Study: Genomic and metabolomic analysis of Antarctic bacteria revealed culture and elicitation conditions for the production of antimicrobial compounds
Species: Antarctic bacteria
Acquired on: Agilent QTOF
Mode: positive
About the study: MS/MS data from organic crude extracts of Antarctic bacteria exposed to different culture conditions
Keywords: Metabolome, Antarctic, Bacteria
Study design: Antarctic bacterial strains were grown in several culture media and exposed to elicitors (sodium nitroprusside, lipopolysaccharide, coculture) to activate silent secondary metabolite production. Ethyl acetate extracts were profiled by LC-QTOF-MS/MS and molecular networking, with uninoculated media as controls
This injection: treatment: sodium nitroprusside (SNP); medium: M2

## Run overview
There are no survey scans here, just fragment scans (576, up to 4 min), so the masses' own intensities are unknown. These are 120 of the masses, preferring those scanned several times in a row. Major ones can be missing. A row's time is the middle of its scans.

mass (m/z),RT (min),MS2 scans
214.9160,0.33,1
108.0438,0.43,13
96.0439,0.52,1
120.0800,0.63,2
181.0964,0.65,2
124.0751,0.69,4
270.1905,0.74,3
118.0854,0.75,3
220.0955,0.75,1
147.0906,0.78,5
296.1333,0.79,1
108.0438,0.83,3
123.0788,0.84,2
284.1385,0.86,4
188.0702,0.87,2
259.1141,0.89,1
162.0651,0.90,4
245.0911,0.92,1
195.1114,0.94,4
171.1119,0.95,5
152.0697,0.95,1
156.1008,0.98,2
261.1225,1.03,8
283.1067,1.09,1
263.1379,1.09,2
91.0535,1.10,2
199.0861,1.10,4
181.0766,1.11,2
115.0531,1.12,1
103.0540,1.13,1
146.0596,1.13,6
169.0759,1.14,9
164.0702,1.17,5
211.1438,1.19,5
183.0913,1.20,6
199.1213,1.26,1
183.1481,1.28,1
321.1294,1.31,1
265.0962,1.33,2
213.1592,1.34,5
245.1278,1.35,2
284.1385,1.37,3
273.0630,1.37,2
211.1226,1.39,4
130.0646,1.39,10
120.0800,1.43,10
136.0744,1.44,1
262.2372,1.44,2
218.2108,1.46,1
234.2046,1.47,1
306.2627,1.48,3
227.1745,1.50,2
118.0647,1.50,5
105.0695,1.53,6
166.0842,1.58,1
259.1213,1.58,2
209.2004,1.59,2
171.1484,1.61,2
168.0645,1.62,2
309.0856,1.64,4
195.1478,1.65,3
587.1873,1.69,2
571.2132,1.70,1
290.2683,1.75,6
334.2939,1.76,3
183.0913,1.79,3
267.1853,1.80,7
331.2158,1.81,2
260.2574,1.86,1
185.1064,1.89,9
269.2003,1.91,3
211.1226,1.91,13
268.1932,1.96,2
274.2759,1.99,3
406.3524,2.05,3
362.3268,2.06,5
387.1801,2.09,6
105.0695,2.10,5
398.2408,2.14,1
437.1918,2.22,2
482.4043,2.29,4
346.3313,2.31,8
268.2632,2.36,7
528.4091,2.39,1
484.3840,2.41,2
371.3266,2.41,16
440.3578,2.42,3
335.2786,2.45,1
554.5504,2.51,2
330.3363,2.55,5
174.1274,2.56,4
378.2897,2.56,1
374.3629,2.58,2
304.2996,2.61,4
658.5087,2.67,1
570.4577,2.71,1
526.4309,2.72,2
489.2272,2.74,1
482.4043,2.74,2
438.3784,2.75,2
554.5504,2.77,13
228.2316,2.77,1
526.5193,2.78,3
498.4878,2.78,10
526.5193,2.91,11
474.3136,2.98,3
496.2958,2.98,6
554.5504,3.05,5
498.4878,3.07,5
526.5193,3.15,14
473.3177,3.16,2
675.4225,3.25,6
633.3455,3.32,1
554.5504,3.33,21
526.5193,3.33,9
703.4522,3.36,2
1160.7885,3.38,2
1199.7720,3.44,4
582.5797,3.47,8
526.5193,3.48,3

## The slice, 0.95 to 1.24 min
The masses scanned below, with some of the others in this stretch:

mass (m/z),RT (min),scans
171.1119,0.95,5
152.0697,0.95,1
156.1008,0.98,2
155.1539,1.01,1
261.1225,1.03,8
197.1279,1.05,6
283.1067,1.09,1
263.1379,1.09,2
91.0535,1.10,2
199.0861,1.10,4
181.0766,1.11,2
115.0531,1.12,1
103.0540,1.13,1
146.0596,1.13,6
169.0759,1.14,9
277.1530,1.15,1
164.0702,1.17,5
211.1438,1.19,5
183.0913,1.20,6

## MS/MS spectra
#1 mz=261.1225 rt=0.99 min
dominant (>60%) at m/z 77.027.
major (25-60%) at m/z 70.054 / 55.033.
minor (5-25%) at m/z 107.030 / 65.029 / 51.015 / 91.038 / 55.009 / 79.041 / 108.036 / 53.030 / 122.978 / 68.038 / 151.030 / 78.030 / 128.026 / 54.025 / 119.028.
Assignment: Composition C14H17N2O3+; not identified further. This scan alone may not settle the call. Some main peaks are unassigned, so the spectrum may be mixed.

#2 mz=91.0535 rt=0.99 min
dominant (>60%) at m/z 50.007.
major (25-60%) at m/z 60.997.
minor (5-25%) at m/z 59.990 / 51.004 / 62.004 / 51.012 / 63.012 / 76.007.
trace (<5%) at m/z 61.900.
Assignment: Ion formula probably C7H7+. This scan alone may not settle the call. Some main peaks are unassigned, so the spectrum may be mixed.

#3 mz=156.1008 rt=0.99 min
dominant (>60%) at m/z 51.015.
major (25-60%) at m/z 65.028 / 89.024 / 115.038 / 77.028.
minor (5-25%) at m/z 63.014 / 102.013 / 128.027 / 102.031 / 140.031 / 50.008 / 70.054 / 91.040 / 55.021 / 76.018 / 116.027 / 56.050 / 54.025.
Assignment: Ion formula probably C8H14NO2+. This scan alone may not settle the call. Some main peaks are unassigned, so the spectrum may be mixed.

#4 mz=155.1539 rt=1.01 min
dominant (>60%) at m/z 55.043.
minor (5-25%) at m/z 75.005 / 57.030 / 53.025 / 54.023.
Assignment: Likely formula C9H18N2 ([M+H]+, ion C9H19N2+). This scan alone may not settle the call.
Structure candidates for C9H18N2 [M+H]+, most likely first: 4,5-dipropyl-4,5-dihydro-1H-imidazole, CCCC1N=CNC1CCC: 9% | 3-heptan-4-yl-3-methyldiazirine, CCCC(CCC)C1(C)N=N1: 3% | other: 88%

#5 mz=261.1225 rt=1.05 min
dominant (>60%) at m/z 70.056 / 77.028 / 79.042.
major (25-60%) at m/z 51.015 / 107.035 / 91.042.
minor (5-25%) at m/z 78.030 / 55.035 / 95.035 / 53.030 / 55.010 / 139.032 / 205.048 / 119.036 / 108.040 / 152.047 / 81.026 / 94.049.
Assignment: Composition C14H17N2O3+; not identified further. This scan alone may not settle the call. Some main peaks are unassigned, so the spectrum may be mixed.

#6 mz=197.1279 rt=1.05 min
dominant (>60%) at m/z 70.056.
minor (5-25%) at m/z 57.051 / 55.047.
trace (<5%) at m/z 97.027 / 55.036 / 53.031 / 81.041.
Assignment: Ion formula probably C10H17N2O2+. This scan alone may not settle the call. Some main peaks are unassigned, so the spectrum may be mixed.

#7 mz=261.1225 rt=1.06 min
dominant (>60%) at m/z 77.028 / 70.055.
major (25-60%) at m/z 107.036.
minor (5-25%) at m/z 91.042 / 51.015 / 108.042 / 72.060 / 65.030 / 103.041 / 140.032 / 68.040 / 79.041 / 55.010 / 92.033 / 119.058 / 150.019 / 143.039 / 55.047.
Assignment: Composition C14H17N2O3+; not identified further. This scan alone may not settle the call. Some main peaks are unassigned, so the spectrum may be mixed.

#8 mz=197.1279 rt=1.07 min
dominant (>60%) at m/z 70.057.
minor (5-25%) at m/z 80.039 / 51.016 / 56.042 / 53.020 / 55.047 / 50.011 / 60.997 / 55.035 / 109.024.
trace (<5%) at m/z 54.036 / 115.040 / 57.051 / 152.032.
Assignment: Ion formula probably C10H17N2O2+. This scan alone may not settle the call. Some main peaks are unassigned, so the spectrum may be mixed.

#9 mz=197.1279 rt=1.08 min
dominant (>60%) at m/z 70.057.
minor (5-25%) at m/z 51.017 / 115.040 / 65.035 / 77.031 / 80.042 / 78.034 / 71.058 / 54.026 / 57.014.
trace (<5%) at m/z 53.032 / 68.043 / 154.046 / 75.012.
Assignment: Ion formula probably C10H17N2O2+. This scan alone may not settle the call. Some main peaks are unassigned, so the spectrum may be mixed.

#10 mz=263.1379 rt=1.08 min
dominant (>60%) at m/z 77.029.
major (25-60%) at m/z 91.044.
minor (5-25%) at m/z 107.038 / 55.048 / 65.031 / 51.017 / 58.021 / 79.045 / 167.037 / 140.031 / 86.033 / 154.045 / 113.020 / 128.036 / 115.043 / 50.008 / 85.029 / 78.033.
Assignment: Composition C14H19N2O3+; not identified further. This scan alone may not settle the call. Some main peaks are unassigned, so the spectrum may be mixed.

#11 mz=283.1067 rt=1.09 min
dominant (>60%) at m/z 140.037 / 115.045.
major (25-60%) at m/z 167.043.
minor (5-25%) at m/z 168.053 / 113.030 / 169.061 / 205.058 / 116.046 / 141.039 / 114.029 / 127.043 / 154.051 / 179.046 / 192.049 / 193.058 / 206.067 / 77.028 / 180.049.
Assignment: Likely formula C16H14N2O3 ([M+H]+, ion C16H15N2O3+). Class: Harmala alkaloids. This scan alone may not settle the call.
Assigned peaks: 167.043 C7H7N2O3+ loss of C9H8 | 169.061 C7H9N2O3+ loss of C9H6 | 205.058 C10H9N2O3+ loss of C6H6

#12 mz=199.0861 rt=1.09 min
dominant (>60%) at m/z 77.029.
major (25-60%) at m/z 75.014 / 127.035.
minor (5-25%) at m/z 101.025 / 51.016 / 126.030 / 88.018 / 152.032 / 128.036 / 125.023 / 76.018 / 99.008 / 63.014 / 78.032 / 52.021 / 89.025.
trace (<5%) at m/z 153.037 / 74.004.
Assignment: Composition C12H11N2O+; not identified further. This scan alone may not settle the call. Some main peaks are unassigned, so the spectrum may be mixed.

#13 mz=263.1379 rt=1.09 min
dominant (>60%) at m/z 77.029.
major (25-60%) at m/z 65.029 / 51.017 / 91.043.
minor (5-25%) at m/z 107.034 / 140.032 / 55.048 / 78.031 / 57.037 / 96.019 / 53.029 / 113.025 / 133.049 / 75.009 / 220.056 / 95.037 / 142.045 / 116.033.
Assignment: Composition C14H19N2O3+; not identified further. This scan alone may not settle the call. Some main peaks are unassigned, so the spectrum may be mixed.

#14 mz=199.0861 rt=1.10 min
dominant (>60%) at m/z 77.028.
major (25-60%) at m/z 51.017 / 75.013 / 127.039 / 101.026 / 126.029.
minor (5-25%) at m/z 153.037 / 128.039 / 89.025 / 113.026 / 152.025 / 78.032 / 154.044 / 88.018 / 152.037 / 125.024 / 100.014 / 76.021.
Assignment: Composition C12H11N2O+; not identified further. This scan alone may not settle the call. Some main peaks are unassigned, so the spectrum may be mixed.

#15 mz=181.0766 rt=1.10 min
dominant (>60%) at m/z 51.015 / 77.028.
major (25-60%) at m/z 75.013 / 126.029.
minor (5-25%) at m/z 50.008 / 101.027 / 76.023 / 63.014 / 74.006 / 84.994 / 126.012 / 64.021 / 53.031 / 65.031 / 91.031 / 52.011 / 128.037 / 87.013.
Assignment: Composition C12H9N2+; not identified further. This scan alone may not settle the call. Some main peaks are unassigned, so the spectrum may be mixed.

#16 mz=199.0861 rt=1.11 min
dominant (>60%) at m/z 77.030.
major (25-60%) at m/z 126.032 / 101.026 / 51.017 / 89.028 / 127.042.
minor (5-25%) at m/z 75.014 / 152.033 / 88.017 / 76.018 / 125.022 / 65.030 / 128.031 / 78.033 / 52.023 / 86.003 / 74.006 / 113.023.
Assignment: Composition C12H11N2O+; not identified further. This scan alone may not settle the call. Some main peaks are unassigned, so the spectrum may be mixed.

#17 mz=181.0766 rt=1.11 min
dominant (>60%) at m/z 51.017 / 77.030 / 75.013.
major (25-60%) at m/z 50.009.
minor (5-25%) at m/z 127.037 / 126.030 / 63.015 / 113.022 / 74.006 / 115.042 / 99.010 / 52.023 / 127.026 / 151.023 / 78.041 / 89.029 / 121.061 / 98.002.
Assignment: Ion formula probably C12H9N2+. This scan alone may not settle the call. Some main peaks are unassigned, so the spectrum may be mixed.

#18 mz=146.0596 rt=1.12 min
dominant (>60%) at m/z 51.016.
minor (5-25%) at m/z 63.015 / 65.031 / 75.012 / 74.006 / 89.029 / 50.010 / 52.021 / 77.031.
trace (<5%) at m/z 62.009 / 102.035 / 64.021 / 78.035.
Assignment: Composition C9H8NO+; not identified further. Some main peaks are unassigned, so the spectrum may be mixed.

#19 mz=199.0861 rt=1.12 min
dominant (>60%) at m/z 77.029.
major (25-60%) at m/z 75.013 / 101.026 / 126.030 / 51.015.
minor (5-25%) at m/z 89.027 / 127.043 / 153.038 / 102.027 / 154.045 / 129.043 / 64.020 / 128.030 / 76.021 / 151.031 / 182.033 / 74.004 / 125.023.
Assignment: Composition C12H11N2O+; not identified further. This scan alone may not settle the call. Some main peaks are unassigned, so the spectrum may be mixed.

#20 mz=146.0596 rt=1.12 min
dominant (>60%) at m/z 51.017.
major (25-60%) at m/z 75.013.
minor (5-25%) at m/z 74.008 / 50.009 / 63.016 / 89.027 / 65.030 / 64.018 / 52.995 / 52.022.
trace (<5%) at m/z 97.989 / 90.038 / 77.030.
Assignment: Composition C9H8NO+; not identified further. Some main peaks are unassigned, so the spectrum may be mixed.

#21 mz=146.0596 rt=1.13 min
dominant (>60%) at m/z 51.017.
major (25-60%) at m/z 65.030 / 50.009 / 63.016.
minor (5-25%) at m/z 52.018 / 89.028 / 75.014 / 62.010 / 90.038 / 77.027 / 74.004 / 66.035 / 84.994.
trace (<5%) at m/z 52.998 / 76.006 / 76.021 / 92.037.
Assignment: Composition C9H8NO+; not identified further. Some main peaks are unassigned, so the spectrum may be mixed.

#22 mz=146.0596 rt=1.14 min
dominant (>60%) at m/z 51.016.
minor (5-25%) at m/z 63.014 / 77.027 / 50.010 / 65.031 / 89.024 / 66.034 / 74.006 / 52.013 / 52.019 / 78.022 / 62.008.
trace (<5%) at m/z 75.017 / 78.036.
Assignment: Composition C9H8NO+; not identified further. Some main peaks are unassigned, so the spectrum may be mixed.

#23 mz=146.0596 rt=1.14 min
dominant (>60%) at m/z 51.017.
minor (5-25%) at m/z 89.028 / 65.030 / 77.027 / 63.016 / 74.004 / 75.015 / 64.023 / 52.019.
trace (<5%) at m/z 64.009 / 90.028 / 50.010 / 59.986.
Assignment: Composition C9H8NO+; not identified further. Some main peaks are unassigned, so the spectrum may be mixed.

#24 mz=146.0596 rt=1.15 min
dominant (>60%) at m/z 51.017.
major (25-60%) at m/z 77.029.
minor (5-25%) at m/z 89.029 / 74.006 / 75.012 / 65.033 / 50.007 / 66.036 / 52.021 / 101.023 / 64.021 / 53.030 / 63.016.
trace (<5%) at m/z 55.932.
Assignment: Composition C9H8NO+; not identified further. Some main peaks are unassigned, so the spectrum may be mixed.

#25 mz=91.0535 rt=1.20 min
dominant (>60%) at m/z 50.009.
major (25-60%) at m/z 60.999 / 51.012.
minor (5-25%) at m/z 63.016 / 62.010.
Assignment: Composition C7H7+; not identified further. This scan alone may not settle the call. Some main peaks are unassigned, so the spectrum may be mixed.

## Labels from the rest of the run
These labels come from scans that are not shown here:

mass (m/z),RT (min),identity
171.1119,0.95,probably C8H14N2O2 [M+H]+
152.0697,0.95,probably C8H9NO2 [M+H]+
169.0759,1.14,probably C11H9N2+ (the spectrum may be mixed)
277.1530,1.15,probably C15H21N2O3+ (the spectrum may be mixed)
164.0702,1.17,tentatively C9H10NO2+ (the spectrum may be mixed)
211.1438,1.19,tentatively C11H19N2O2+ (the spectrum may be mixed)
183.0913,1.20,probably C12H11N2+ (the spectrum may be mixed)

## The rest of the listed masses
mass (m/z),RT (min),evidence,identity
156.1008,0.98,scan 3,tentatively C8H14NO2+ (the spectrum may be mixed)
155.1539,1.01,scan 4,probably C9H18N2 [M+H]+
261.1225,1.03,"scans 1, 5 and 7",probably C14H17N2O3+ (the spectrum may be mixed)
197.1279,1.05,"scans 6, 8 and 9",tentatively C10H17N2O2+ (the spectrum may be mixed)
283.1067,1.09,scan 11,probably C16H14N2O3 [M+H]+
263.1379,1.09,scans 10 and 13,probably C14H19N2O3+ (the spectrum may be mixed)
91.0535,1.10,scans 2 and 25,tentatively C7H7+ (the spectrum may be mixed)
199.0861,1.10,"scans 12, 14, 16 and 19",probably C12H11N2O+ (the spectrum may be mixed)
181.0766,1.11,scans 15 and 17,probably C12H9N2+ (the spectrum may be mixed)
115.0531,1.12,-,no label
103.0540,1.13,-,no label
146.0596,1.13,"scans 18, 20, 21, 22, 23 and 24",probably C9H8NO+ (the spectrum may be mixed)